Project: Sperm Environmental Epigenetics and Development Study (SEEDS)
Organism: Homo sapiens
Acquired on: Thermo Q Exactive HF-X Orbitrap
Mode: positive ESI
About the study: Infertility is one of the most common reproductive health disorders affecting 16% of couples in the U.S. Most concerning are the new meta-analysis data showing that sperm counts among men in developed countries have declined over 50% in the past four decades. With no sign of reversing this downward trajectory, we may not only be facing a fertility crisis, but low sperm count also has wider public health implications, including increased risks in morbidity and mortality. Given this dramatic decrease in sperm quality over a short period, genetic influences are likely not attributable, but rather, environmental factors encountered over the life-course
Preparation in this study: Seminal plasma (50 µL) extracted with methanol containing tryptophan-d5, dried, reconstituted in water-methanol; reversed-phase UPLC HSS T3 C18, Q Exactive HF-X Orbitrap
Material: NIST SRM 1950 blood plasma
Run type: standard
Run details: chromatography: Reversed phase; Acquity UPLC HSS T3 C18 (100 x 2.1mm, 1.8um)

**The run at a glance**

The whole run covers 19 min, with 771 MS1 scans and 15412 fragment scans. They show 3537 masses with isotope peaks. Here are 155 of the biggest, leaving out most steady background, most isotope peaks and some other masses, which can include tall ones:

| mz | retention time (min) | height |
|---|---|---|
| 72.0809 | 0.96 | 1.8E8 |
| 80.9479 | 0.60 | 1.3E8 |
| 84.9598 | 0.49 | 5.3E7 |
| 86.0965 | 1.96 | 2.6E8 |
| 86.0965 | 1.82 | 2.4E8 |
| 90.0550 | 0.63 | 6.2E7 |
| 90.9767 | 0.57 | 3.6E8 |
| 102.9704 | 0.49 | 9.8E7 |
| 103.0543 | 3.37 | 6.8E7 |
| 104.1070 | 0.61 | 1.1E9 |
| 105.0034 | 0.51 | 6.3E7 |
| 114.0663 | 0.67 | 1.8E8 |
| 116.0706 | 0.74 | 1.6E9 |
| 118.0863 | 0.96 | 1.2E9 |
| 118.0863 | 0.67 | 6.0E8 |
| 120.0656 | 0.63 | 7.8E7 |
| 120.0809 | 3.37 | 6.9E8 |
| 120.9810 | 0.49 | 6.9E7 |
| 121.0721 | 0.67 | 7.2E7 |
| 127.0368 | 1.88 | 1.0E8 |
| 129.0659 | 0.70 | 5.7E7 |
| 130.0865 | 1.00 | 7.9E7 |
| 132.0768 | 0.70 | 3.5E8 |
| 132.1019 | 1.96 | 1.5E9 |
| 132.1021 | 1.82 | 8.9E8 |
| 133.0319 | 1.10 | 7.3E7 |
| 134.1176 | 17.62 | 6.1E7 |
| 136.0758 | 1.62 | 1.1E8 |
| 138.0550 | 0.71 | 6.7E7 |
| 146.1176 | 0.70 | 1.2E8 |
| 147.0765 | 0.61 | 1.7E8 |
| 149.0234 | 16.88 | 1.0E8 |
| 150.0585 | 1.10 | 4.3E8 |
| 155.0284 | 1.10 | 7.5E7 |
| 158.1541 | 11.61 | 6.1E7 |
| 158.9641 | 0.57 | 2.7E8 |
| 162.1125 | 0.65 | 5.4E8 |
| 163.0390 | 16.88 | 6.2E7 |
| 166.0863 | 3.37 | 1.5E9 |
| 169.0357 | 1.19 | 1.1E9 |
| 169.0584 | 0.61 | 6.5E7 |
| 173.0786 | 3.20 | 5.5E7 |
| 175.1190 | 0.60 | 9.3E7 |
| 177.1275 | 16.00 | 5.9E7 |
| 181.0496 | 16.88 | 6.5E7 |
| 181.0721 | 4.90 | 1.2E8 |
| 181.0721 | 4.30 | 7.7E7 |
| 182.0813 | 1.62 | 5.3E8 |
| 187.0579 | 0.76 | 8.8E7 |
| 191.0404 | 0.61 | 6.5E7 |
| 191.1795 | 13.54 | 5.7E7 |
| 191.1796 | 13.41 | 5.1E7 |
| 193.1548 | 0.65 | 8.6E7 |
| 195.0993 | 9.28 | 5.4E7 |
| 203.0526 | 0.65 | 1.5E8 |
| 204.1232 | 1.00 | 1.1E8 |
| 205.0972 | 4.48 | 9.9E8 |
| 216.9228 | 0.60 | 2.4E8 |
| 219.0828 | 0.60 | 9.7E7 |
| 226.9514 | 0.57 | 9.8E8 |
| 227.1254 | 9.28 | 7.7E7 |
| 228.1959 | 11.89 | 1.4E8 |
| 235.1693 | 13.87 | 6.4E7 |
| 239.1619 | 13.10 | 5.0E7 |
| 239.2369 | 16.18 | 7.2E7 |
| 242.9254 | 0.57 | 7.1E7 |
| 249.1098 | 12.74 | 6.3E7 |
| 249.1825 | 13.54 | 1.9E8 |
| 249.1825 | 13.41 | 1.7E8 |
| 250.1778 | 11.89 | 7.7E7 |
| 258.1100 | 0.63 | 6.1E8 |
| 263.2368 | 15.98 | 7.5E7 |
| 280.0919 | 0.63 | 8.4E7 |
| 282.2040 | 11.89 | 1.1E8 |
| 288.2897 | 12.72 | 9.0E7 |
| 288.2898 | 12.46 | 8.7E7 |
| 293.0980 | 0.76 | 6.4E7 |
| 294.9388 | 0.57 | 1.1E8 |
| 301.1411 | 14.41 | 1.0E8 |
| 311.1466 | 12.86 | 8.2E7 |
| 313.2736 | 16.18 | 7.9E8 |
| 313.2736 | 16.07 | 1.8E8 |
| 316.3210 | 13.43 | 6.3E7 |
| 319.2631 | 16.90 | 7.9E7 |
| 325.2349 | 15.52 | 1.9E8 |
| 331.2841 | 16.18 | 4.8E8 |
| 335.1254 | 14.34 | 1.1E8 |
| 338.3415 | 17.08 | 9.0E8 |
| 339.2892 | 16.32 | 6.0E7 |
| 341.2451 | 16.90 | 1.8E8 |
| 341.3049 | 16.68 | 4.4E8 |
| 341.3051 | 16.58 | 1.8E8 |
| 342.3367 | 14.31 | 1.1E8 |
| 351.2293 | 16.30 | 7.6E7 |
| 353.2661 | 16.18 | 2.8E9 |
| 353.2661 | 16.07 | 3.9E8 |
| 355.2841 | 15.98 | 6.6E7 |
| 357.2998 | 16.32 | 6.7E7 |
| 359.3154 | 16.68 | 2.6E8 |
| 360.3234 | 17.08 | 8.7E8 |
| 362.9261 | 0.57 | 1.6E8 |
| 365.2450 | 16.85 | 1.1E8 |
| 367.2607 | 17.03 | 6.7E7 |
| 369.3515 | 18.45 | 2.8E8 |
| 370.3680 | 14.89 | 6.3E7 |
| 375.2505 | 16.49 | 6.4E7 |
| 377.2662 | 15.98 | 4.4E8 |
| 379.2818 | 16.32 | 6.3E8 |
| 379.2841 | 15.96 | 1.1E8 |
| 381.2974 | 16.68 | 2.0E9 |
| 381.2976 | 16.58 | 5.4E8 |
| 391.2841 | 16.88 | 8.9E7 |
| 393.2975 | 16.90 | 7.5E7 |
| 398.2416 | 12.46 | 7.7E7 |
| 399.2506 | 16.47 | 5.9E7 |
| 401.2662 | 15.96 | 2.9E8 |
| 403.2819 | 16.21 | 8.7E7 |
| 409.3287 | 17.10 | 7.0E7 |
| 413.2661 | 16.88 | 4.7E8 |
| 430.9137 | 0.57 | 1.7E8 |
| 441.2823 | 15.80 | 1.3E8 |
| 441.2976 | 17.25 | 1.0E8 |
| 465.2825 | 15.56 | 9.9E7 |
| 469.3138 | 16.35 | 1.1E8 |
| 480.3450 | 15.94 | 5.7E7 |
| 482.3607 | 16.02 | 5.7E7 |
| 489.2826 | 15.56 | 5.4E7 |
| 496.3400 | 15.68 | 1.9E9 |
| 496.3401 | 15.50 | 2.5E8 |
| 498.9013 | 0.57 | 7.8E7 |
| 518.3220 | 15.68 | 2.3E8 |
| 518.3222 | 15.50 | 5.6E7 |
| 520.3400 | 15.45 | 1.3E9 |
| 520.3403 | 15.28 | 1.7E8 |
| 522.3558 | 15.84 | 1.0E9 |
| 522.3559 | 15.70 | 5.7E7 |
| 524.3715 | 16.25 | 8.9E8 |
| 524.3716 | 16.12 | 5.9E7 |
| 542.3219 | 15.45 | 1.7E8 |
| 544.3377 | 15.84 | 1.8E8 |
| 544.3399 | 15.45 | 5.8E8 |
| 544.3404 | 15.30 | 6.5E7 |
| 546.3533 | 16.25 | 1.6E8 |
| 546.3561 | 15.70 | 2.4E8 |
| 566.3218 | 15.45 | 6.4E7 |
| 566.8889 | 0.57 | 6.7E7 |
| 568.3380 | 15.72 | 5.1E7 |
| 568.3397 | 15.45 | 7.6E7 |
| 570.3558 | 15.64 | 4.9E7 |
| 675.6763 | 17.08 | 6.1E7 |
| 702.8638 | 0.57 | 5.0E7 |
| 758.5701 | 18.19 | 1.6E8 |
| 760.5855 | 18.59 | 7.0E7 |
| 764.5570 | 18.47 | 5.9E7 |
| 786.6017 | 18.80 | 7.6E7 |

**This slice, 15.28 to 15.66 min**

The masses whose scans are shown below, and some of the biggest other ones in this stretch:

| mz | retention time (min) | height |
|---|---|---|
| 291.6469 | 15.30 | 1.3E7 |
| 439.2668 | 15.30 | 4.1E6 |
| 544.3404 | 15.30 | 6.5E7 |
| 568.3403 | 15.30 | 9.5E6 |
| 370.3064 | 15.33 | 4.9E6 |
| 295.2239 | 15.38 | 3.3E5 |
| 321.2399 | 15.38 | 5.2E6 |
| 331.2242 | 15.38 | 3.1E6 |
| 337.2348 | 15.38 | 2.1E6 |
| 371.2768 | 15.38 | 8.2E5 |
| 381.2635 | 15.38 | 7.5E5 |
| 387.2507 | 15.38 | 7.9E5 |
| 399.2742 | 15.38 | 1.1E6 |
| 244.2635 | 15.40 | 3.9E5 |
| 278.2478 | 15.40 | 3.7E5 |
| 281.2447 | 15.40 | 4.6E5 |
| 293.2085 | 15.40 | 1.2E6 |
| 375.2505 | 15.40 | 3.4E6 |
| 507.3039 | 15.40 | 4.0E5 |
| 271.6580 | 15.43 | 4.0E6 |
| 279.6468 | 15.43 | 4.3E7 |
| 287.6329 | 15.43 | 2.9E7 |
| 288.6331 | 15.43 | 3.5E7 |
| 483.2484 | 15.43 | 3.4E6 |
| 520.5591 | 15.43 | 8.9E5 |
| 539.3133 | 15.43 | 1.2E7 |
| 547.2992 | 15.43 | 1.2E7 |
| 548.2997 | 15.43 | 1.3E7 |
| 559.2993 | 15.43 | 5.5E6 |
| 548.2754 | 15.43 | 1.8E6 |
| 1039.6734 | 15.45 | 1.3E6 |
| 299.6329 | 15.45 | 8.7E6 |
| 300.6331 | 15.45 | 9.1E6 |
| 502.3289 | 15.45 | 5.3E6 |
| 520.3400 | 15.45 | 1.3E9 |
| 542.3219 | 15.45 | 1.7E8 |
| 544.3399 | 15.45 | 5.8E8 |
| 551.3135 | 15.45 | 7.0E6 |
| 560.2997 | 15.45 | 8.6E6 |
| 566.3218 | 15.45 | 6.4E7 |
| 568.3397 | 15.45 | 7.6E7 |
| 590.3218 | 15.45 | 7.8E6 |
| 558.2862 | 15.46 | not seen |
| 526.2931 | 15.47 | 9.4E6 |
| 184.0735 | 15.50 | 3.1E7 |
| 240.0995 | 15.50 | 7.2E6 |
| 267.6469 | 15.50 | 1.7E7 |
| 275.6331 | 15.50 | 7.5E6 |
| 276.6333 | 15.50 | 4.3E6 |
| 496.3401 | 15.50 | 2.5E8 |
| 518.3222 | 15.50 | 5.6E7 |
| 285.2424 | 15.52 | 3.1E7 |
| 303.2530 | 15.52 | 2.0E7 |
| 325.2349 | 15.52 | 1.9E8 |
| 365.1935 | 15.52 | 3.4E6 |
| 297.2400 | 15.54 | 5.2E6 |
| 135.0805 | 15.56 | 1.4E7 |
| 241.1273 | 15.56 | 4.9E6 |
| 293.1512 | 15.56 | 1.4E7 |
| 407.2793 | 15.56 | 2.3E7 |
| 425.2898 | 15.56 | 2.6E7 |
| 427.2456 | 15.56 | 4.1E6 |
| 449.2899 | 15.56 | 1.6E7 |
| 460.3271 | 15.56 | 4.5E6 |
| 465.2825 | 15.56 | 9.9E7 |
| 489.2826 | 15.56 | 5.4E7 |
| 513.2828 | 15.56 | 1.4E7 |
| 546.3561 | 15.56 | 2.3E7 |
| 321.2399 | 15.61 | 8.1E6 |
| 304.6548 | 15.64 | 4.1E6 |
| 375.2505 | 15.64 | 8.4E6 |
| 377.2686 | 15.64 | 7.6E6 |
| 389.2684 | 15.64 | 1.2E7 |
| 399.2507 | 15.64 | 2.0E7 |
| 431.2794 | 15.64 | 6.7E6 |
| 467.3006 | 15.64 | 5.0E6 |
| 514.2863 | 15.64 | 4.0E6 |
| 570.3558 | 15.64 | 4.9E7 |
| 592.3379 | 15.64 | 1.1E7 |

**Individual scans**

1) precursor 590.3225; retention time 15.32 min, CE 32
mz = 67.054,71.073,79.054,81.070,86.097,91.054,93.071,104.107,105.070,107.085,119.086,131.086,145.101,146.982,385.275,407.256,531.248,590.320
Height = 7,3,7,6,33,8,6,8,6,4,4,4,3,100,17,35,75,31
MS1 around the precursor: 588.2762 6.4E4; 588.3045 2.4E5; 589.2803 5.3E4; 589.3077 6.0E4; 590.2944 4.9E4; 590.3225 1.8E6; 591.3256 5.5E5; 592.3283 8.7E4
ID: A weak lead: LPC 22:6, C30H50NO7P, [M+Na]+.
Peaks:
- m/z 590.320 precursor
- m/z 531.248 C27H41NaO7P+ (loss of C3H9N)
- m/z 385.275 C25H37O3+
- m/z 146.982 C2H5NaO4P+
- m/z 119.086 C9H11+
- m/z 105.070 C8H9+
- m/z 104.107 C5H14NO+
- m/z 93.071 C7H9+
- m/z 91.054 C7H7+
- m/z 86.097 C5H12N+
- m/z 81.070 C6H9+
- m/z 79.054 C6H7+
- m/z 67.054 C5H7+

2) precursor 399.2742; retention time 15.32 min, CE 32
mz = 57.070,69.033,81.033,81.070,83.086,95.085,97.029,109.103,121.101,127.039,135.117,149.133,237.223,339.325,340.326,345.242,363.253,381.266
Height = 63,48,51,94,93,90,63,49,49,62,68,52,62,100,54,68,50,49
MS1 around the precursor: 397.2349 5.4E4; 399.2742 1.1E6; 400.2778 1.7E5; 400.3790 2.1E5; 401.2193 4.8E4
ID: Ion formula C22H39O6+; adduct and structure open.
Peaks:
- m/z 363.253 C22H35O4+ (loss of 2 H2O)
- m/z 345.242 C22H33O3+ (loss of 3 H2O)
- m/z 149.133 C11H17+
- m/z 135.117 C10H15+
- m/z 127.039 C6H7O3+
- m/z 121.101 C9H13+
- m/z 97.029 C5H5O2+
- m/z 95.085 C7H11+
- m/z 83.086 C6H11+
- m/z 81.070 C6H9+
- m/z 81.033 C5H5O+
- m/z 69.033 C4H5O+
- m/z 57.070 C4H9+

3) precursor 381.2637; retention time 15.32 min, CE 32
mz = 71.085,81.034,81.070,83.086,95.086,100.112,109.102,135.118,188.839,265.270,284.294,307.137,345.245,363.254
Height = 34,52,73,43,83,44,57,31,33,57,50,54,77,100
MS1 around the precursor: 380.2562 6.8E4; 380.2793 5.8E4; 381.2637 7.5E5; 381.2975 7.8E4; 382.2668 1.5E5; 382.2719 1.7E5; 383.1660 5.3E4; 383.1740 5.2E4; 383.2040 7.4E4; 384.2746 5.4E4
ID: Best ion formula, uncertain: C22H37O5+.
Possible structures for C22H36O5 [M+H]+ (probability):
- 4-hydroxy-6-(17-hydroxy-2-oxoheptadecyl)pyran-2-one, O=C(CCCCCCCCCCCCCCCO)Cc1cc(O)cc(=O)o1, p=0.11
- Limaprost, CCCCC(C)CC(O)C=CC1C(O)CC(=O)C1CCCCC=CC(=O)O, p=0.11
- CC1C=C(CCCCCCCCCCCCC2C(=O)OC(C)C2O)C(=O)O1, p=0.08
- not listed, p=0.70
Peaks:
- m/z 363.254 C22H35O4+ (loss of H2O)
- m/z 135.118 C10H15+
- m/z 109.102 C8H13+
- m/z 95.086 C7H11+
- m/z 83.086 C6H11+
- m/z 81.070 C6H9+
- m/z 81.034 C5H5O+

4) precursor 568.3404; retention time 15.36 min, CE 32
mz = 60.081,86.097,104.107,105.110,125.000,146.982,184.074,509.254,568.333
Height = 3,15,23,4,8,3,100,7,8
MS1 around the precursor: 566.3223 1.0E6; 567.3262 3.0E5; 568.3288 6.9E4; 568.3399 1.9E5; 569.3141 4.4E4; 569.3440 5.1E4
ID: Comes out with scan 1, and the two masses fit one molecule, C30H50NO7P, as [M+Na]+ there and [M+H]+ here. Likely the lipid LPC 22:6 (C30H50NO7P, [M+H]+).
Peaks:
- m/z 184.074 C5H15NO4P+
- m/z 125.000 C2H6O4P+
- m/z 104.107 C5H14NO+
- m/z 86.097 C5H12N+

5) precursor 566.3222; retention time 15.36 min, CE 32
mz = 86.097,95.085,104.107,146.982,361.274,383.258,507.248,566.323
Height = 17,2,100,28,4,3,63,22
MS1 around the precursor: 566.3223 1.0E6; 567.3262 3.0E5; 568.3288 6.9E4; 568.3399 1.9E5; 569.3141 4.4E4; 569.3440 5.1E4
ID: A weak lead: LPC 20:4, C28H50NO7P, [M+Na]+.
Peaks:
- m/z 566.323 precursor
- m/z 507.248 C25H41NaO7P+ (loss of C3H9N)
- m/z 146.982 C2H5NaO4P+
- m/z 104.107 C5H14NO+
- m/z 86.097 C5H12N+

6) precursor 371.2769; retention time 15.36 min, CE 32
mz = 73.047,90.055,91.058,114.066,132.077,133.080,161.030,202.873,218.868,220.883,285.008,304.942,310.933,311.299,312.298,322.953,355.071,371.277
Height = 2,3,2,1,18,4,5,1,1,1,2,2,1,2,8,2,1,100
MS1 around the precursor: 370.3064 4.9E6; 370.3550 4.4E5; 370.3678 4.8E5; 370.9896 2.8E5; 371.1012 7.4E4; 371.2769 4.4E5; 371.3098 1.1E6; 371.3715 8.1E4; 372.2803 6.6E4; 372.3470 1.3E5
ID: Small ions: 114.066 C4H8N3O+, 90.055 C3H8NO2+. No confident formula. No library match. The spectrum may be mixed.

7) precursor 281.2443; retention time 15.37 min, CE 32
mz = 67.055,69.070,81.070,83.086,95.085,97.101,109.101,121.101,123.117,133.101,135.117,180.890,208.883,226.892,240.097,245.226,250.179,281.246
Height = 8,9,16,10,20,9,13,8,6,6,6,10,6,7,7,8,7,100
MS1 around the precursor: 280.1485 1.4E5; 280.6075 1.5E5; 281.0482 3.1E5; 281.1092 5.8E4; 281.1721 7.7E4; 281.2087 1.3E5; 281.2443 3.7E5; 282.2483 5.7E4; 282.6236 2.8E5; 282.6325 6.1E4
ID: Small ions: 81.070 C6H9+, 69.070 C5H9+, 67.055 C5H7+. No confident formula. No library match. The spectrum may be mixed.

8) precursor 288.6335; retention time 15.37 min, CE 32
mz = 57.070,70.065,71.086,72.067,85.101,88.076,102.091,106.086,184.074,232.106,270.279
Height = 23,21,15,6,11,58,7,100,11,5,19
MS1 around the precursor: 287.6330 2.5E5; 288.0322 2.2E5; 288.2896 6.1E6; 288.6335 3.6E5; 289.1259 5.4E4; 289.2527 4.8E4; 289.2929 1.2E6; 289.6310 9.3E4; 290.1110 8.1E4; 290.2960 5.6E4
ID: Likely multiply charged ion. This ion alone may not settle the call. The spectrum may be mixed.

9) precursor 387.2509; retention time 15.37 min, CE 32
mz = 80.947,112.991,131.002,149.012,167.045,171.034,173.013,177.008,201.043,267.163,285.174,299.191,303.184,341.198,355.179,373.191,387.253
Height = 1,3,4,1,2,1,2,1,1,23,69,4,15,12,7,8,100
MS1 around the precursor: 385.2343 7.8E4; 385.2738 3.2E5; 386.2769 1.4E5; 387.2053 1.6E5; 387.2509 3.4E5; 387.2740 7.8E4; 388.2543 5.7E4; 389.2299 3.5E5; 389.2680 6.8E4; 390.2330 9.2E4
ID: Best ion formula, uncertain: C22H36NaO4+. This ion alone may not settle the call. Some main peaks are unassigned, so the spectrum may be mixed.

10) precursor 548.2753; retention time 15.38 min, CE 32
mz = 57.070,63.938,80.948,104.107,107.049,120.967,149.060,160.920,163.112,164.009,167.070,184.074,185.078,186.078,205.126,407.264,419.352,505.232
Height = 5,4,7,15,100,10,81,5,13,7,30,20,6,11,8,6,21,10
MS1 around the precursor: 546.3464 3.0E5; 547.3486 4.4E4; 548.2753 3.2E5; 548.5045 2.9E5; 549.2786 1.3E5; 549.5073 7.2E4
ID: C27H44NNaO7P+; most likely C27H44NO7P as [M+Na]+. No structure assigned. Class: Glycerophospholipids.
Peaks:
- m/z 505.232 C25H39NaO7P+ (loss of C2H5N)
- m/z 167.070 C9H11O3+
- m/z 164.009 C2H8NNaO4P+
- m/z 163.112 C11H15O+
- m/z 149.060 C9H9O2+
- m/z 107.049 C7H7O+
- m/z 104.107 C5H14NO+
- m/z 57.070 C4H9+

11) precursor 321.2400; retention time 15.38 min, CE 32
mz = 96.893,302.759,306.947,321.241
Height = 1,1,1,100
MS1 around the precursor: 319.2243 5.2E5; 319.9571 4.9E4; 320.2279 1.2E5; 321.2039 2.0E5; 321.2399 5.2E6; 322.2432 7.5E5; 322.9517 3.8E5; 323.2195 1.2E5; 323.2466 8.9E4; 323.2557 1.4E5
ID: Ion formula C18H34NaO3+; adduct and structure open. This ion alone may not settle the call.

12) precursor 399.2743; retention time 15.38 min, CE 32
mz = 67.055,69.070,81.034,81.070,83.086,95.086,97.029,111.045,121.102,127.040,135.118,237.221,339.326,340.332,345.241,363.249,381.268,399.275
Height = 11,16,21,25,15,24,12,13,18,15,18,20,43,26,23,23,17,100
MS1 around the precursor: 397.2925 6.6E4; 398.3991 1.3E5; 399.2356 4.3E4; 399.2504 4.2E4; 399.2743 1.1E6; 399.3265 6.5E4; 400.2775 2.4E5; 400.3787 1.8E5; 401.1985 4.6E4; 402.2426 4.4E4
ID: Ion formula C22H39O6+; adduct and structure open.
Peaks:
- m/z 399.275 precursor
- m/z 237.221 C16H29O+
- m/z 135.118 C10H15+
- m/z 127.040 C6H7O3+
- m/z 121.102 C9H13+
- m/z 111.045 C6H7O2+
- m/z 97.029 C5H5O2+
- m/z 95.086 C7H11+
- m/z 83.086 C6H11+
- m/z 81.070 C6H9+
- m/z 81.034 C5H5O+
- m/z 69.070 C5H9+
- m/z 67.055 C5H7+

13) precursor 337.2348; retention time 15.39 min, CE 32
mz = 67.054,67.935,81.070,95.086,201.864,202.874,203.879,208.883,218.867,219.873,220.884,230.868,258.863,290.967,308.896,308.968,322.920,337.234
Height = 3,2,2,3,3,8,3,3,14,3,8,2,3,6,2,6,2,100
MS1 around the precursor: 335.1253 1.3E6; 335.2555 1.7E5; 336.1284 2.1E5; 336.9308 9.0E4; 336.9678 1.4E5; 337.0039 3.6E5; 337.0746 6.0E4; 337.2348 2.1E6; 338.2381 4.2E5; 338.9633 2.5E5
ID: Best ion formula, uncertain: C18H34NaO4+. This ion alone may not settle the call.

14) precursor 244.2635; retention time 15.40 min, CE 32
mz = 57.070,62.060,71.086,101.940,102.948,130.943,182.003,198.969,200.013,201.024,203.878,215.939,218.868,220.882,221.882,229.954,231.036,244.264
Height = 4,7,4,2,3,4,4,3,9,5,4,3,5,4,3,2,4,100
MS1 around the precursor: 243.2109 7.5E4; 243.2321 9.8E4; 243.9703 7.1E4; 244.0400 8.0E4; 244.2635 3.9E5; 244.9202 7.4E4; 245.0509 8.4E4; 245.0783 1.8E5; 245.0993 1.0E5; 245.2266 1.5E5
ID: C15H34NO+; most likely C15H33NO as [M+H]+. No structure assigned.

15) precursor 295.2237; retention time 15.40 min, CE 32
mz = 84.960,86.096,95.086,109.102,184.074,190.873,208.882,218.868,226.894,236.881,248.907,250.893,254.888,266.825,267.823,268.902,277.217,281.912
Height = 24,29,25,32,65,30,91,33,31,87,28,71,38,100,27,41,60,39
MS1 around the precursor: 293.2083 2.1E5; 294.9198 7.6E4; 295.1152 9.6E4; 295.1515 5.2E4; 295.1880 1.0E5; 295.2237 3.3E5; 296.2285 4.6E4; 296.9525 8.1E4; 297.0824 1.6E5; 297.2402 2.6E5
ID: Small ions: 95.086 C7H11+, 86.096 C5H12N+. No confident formula. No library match.

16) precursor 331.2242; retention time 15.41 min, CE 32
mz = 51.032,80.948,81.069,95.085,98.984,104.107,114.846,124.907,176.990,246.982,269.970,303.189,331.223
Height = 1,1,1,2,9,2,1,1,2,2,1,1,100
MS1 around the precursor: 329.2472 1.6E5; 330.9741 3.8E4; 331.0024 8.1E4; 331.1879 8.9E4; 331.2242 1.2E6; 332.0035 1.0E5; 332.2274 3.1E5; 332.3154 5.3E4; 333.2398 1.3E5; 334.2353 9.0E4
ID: Best ion formula, uncertain: C19H32NaO3+. This ion alone may not settle the call.
Peaks:
- m/z 331.223 precursor
- m/z 95.085 C7H11+
- m/z 81.069 C6H9+

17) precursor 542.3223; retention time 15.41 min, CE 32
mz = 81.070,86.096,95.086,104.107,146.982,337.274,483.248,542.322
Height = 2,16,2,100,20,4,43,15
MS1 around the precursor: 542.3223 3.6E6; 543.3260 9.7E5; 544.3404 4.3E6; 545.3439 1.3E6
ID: C26H50NNaO7P+; most likely C26H50NO7P as [M+Na]+. No structure assigned. Class: Glycerophospholipids.
Peaks:
- m/z 542.322 precursor
- m/z 483.248 C23H41NaO7P+ (loss of C3H9N)
- m/z 337.274 C21H37O3+
- m/z 146.982 C2H5NaO4P+
- m/z 104.107 C5H14NO+
- m/z 86.096 C5H12N+

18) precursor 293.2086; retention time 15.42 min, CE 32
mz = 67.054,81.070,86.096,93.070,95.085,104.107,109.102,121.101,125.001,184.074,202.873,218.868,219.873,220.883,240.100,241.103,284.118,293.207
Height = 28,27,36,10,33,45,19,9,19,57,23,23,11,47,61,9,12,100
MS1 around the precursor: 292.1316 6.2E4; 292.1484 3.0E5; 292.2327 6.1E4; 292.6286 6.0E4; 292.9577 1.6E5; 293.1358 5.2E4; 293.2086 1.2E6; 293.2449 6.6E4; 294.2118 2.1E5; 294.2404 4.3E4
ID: Likely inorganic or metal-containing ion. A better scan would help confirm this.

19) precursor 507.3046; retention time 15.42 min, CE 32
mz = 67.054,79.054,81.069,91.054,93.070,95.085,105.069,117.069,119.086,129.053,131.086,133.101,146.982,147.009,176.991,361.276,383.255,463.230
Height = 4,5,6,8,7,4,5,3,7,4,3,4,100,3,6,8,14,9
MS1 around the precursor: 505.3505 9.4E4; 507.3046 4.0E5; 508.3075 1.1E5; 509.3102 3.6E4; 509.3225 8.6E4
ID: Small ions: 119.086 C9H11+, 93.070 C7H9+, 91.054 C7H7+. No confident formula. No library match.

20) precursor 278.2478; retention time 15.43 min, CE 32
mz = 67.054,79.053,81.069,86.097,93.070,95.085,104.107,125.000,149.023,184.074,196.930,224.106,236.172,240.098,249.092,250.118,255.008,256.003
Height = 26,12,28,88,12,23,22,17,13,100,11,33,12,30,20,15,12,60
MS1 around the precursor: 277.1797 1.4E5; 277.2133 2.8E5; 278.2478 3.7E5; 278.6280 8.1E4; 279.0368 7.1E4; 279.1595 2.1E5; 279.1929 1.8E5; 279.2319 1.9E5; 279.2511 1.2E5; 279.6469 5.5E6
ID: Small ions: 104.107 C5H14NO+, 95.085 C7H11+, 93.070 C7H9+, 86.097 C5H12N+, 81.069 C6H9+, 67.054 C5H7+. Commonly read as 104.107 (choline), though other structures fit. No confident formula. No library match.

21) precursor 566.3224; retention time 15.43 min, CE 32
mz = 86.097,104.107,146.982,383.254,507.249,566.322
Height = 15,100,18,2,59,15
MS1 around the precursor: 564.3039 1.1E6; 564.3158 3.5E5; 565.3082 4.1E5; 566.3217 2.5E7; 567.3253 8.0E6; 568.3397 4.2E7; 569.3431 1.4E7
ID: A weak lead: LPC 20:4, C28H50NO7P, [M+Na]+.
Peaks:
- m/z 566.322 precursor
- m/z 507.249 C25H41NaO7P+ (loss of C3H9N)
- m/z 146.982 C2H5NaO4P+
- m/z 104.107 C5H14NO+
- m/z 86.097 C5H12N+

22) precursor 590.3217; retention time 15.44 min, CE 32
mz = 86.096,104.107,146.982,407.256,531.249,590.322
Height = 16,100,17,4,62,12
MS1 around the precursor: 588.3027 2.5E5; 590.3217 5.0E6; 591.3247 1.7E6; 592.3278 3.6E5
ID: Appears at about the same time as scan 4, and together they fit one molecule, C30H50NO7P, as [M+H]+ there and [M+Na]+ here. A weak lead: LPC 22:6, C30H50NO7P, [M+Na]+.
Peaks:
- m/z 590.322 precursor
- m/z 531.249 C27H41NaO7P+ (loss of C3H9N)
- m/z 146.982 C2H5NaO4P+
- m/z 104.107 C5H14NO+
- m/z 86.096 C5H12N+

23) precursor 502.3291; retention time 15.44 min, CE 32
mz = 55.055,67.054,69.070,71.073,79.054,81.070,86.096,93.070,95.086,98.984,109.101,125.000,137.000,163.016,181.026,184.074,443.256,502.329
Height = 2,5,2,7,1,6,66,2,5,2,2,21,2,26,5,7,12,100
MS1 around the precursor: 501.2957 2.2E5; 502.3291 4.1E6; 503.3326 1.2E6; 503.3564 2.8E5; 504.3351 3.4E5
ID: C26H49NO6P+; most likely C26H48NO6P as [M+H]+. No structure assigned. Class: Glycerophospholipids.
Peaks:
- m/z 502.329 precursor
- m/z 443.256 C23H40O6P+ (loss of C3H9N)
- m/z 184.074 C5H15NO4P+
- m/z 181.026 C5H10O5P+
- m/z 163.016 C5H8O4P+
- m/z 125.000 C2H6O4P+
- m/z 95.086 C7H11+
- m/z 86.096 C5H12N+
- m/z 81.070 C6H9+
- m/z 67.054 C5H7+

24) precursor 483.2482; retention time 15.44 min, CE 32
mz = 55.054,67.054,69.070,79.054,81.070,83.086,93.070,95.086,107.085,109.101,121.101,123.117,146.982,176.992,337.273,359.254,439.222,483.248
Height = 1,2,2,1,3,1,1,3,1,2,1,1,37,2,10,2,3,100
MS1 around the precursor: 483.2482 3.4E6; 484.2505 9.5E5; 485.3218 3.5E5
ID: Elutes with scan 17, which has this ion among its fragments, so it may be a piece broken off in the ion source. From this scan alone: Best ion formula, uncertain: C23H41NaO7P+. This ion alone may not settle the call.
Peaks:
- m/z 483.248 precursor
- m/z 439.222 C21H37NaO6P+ (loss of C2H4O)
- m/z 337.273 C21H37O3+
- m/z 176.992 C3H7NaO5P+
- m/z 146.982 C2H5NaO4P+
- m/z 109.101 C8H13+
- m/z 95.086 C7H11+
- m/z 81.070 C6H9+
- m/z 69.070 C5H9+
- m/z 67.054 C5H7+

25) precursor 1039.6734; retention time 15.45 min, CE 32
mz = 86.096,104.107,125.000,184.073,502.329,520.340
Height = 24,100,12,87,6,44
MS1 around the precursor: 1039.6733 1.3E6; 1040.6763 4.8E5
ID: Best ion formula, uncertain: C52H101N2O14P2+. Class: Glycerophospholipids.
Peaks:
- m/z 502.329 C26H49NO6P+
- m/z 184.073 C5H15NO4P+
- m/z 125.000 C2H6O4P+
- m/z 104.107 C5H14NO+
- m/z 86.096 C5H12N+

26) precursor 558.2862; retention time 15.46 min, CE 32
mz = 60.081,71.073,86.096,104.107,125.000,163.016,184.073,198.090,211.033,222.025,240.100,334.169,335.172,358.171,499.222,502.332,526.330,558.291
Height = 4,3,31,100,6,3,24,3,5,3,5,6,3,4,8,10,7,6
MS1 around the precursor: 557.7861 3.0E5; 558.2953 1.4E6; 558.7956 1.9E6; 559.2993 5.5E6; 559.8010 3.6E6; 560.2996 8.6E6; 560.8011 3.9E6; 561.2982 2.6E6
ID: Small ions: 104.107 C5H14NO+, 86.096 C5H12N+. Commonly read as 104.107 (choline), though other structures fit. No confident formula. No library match.

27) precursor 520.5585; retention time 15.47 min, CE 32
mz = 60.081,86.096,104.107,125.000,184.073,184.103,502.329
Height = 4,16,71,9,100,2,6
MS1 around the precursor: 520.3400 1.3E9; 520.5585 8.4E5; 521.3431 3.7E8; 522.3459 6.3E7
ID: Small ions: 104.107 C5H14NO+, 86.096 C5H12N+. Commonly read as 104.107 (choline), though other structures fit. No confident formula. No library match. The spectrum may be mixed.

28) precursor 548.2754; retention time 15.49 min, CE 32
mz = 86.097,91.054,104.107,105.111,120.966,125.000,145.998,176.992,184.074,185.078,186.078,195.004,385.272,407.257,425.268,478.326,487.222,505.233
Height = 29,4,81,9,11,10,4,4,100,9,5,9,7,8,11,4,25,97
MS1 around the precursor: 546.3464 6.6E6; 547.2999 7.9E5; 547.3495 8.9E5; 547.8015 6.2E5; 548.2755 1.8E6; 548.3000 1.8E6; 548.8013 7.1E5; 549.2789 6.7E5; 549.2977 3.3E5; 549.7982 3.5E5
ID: Best ion formula, uncertain: C27H44NNaO7P+. The spectrum may be mixed.
Peaks:
- m/z 505.233 C25H39NaO7P+ (loss of C2H5N)
- m/z 487.222 C25H37NaO6P+ (loss of C2H7NO)
- m/z 195.004 C3H9NaO6P+
- m/z 176.992 C3H7NaO5P+
- m/z 145.998 C2H6NNaO3P+
- m/z 104.107 C5H14NO+
- m/z 91.054 C7H7+
- m/z 86.097 C5H12N+

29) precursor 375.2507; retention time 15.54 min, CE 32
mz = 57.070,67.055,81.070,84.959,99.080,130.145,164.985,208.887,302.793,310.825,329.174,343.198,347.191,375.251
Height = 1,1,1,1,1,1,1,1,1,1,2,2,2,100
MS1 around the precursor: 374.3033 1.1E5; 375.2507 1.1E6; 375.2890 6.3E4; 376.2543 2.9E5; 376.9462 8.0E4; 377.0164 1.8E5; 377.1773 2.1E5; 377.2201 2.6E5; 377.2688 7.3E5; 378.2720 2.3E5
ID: Ion formula C21H36NaO4+; adduct and structure open. This ion alone may not settle the call.

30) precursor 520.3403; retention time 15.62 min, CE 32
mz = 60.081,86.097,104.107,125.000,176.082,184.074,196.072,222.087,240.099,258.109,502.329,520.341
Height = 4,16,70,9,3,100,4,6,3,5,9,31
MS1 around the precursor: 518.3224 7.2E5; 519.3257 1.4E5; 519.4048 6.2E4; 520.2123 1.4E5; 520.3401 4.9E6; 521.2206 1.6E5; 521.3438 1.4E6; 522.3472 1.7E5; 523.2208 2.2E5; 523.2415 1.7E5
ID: This mass peaks at the same time as that of scan 17, and the two masses fit one molecule, C26H50NO7P, as [M+Na]+ there and [M+H]+ here. LPC 18:2, C26H50NO7P, [M+H]+; lysophosphatidylcholine by its class-specific fragments. The chain is known only by its carbons and double bonds.
Peaks:
- m/z 520.341 precursor
- m/z 502.329 C26H49NO6P+ (loss of H2O)
- m/z 184.074 C5H15NO4P+
- m/z 125.000 C2H6O4P+
- m/z 104.107 C5H14NO+
- m/z 86.097 C5H12N+

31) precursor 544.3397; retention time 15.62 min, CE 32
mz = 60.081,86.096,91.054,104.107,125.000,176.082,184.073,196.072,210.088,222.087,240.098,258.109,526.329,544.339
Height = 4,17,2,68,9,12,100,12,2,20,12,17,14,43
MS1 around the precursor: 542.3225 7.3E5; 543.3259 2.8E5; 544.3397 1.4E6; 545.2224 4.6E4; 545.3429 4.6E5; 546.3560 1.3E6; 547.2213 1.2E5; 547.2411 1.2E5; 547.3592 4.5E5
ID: This mass peaks at the same time as that of scan 5, and together they fit one molecule, C28H50NO7P, as [M+Na]+ there and [M+H]+ here. [M+H]+ of LPC 20:4, C28H50NO7P (rule-based lipid annotation). Double-bond position and branching are not determined.
Peaks:
- m/z 544.339 precursor
- m/z 526.329 C28H49NO6P+ (loss of H2O)
- m/z 184.073 C5H15NO4P+
- m/z 125.000 C2H6O4P+
- m/z 104.107 C5H14NO+
- m/z 86.096 C5H12N+

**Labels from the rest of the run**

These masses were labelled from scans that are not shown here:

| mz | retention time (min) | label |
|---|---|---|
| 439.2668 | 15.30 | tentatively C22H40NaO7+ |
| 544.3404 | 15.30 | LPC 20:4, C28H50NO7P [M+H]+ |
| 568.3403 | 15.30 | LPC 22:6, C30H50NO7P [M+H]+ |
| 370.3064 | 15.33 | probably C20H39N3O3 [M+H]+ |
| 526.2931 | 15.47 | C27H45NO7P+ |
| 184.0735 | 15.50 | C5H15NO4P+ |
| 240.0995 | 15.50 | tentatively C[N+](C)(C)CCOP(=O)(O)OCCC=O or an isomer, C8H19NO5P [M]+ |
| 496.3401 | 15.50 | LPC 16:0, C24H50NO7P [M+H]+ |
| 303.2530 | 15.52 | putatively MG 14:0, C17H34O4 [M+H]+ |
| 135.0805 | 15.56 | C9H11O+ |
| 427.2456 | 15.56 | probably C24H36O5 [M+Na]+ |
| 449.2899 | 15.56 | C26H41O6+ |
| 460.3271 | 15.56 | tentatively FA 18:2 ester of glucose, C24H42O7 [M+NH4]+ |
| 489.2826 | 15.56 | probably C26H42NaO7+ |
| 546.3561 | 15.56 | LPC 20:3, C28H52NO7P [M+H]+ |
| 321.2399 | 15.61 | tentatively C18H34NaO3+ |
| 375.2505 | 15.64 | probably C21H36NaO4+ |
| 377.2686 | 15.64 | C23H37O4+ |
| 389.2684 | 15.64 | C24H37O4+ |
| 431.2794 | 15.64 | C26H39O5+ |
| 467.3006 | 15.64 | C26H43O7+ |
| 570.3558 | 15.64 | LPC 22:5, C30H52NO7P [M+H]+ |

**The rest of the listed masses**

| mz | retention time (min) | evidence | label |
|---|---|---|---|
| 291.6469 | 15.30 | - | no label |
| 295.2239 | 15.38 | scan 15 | no label |
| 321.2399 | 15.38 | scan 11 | probably C18H34NaO3+ |
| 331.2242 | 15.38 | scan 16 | tentatively C19H32NaO3+ |
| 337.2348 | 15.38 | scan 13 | tentatively C18H34NaO4+ |
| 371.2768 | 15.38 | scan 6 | no label |
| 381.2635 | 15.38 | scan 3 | tentatively C22H37O5+ |
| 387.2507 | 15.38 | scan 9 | tentatively C22H36NaO4+ (the spectrum may be mixed) |
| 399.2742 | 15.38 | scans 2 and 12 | C22H39O6+ |
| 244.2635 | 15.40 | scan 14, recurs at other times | probably C15H33NO [M+H]+ (perhaps background, or a peak's tail) |
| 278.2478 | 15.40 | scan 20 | no label |
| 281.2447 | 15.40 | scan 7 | no label |
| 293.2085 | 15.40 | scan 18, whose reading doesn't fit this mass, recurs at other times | no label (perhaps background, or a peak's tail) |
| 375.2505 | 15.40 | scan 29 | probably C21H36NaO4+ |
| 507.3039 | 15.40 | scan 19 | no label |
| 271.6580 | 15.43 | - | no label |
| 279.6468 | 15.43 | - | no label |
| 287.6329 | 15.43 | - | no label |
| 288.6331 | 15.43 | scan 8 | probably a multiply charged ion |
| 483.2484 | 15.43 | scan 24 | tentatively C23H41NaO7P+ |
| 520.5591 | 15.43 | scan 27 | no label |
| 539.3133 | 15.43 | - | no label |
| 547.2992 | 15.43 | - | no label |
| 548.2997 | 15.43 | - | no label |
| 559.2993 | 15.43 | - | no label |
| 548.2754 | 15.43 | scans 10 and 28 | probably C27H44NO7P [M+Na]+ |
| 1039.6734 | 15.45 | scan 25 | tentatively C52H101N2O14P2+ |
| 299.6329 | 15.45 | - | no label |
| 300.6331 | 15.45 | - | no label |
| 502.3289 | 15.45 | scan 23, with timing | probably [M+H-H2O]+ of the molecule that gives 520.3400 (LPC 18:2) |
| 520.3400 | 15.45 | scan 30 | LPC 18:2, C26H50NO7P [M+H]+ |
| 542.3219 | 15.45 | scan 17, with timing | probably [M+Na]+ of the molecule that gives 520.3400 (LPC 18:2) |
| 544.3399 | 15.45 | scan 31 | LPC 20:4, C28H50NO7P [M+H]+ |
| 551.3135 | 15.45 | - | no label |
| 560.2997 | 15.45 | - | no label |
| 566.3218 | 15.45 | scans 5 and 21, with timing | probably [M+Na]+ of the molecule that gives 544.3399 (LPC 20:4) |
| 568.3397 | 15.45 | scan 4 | likely LPC 22:6, C30H50NO7P [M+H]+ |
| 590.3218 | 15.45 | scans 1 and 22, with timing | probably [M+Na]+ of the molecule that gives 568.3397 (likely LPC 22:6) |
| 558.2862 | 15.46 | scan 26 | no label |
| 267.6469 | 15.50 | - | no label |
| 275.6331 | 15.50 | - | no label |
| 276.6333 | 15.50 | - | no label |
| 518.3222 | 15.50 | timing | probably [M+Na]+ of the molecule that gives 496.3401 (LPC 16:0) |
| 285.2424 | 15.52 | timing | probably [M+H-H2O]+ of the molecule that gives 303.2530 (putatively MG 14:0) |
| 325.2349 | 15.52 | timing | probably [M+Na]+ of the molecule that gives 303.2530 (putatively MG 14:0) |
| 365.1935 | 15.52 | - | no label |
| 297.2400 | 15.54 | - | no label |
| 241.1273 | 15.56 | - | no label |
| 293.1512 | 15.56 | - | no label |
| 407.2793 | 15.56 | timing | probably [M+H-2H2O]+ of the molecule that gives 460.3271 (tentatively FA 18:2 ester of glucose) |
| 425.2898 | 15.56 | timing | probably [M+H-H2O]+ of the molecule that gives 460.3271 (tentatively FA 18:2 ester of glucose) |
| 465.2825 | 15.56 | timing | probably [M+Na]+ of the molecule that gives 460.3271 (tentatively FA 18:2 ester of glucose) |
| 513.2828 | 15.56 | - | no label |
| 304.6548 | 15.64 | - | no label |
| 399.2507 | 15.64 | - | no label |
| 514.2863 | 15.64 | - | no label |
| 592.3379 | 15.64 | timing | probably [M+Na]+ of the molecule that gives 570.3558 (LPC 22:5) |

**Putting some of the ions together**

- At 15.45 min, 3 masses probably come from one molecule, LPC 18:2 (C26H50NO7P): 520.3400 [M+H]+, 542.3219 [M+Na]+ and 502.3289 [M+H-H2O]+.
- At 15.45 min, 2 masses probably come from one molecule, LPC 20:4 (C28H50NO7P): 544.3399 [M+H]+ and 566.3218 [M+Na]+.
- At 15.45 min, 2 masses probably come from one molecule, likely LPC 22:6 (C30H50NO7P): 568.3397 [M+H]+ and 590.3218 [M+Na]+.
- At 15.50 min, 2 masses probably come from one molecule, LPC 16:0 (C24H50NO7P): 496.3401 [M+H]+ and 518.3222 [M+Na]+.
- At 15.52 min, 3 masses probably come from one molecule, putatively MG 14:0 (C17H34O4): 303.2530 [M+H]+, 325.2349 [M+Na]+ and 285.2424 [M+H-H2O]+.
- At 15.56 min, 4 masses probably come from one molecule, tentatively FA 18:2 ester of glucose (C24H42O7): 460.3271 [M+NH4]+, 465.2825 [M+Na]+, 425.2898 [M+H-H2O]+ and 407.2793 [M+H-2H2O]+.
- At 15.64 min, 2 masses probably come from one molecule, LPC 22:5 (C30H52NO7P): 570.3558 [M+H]+ and 592.3379 [M+Na]+.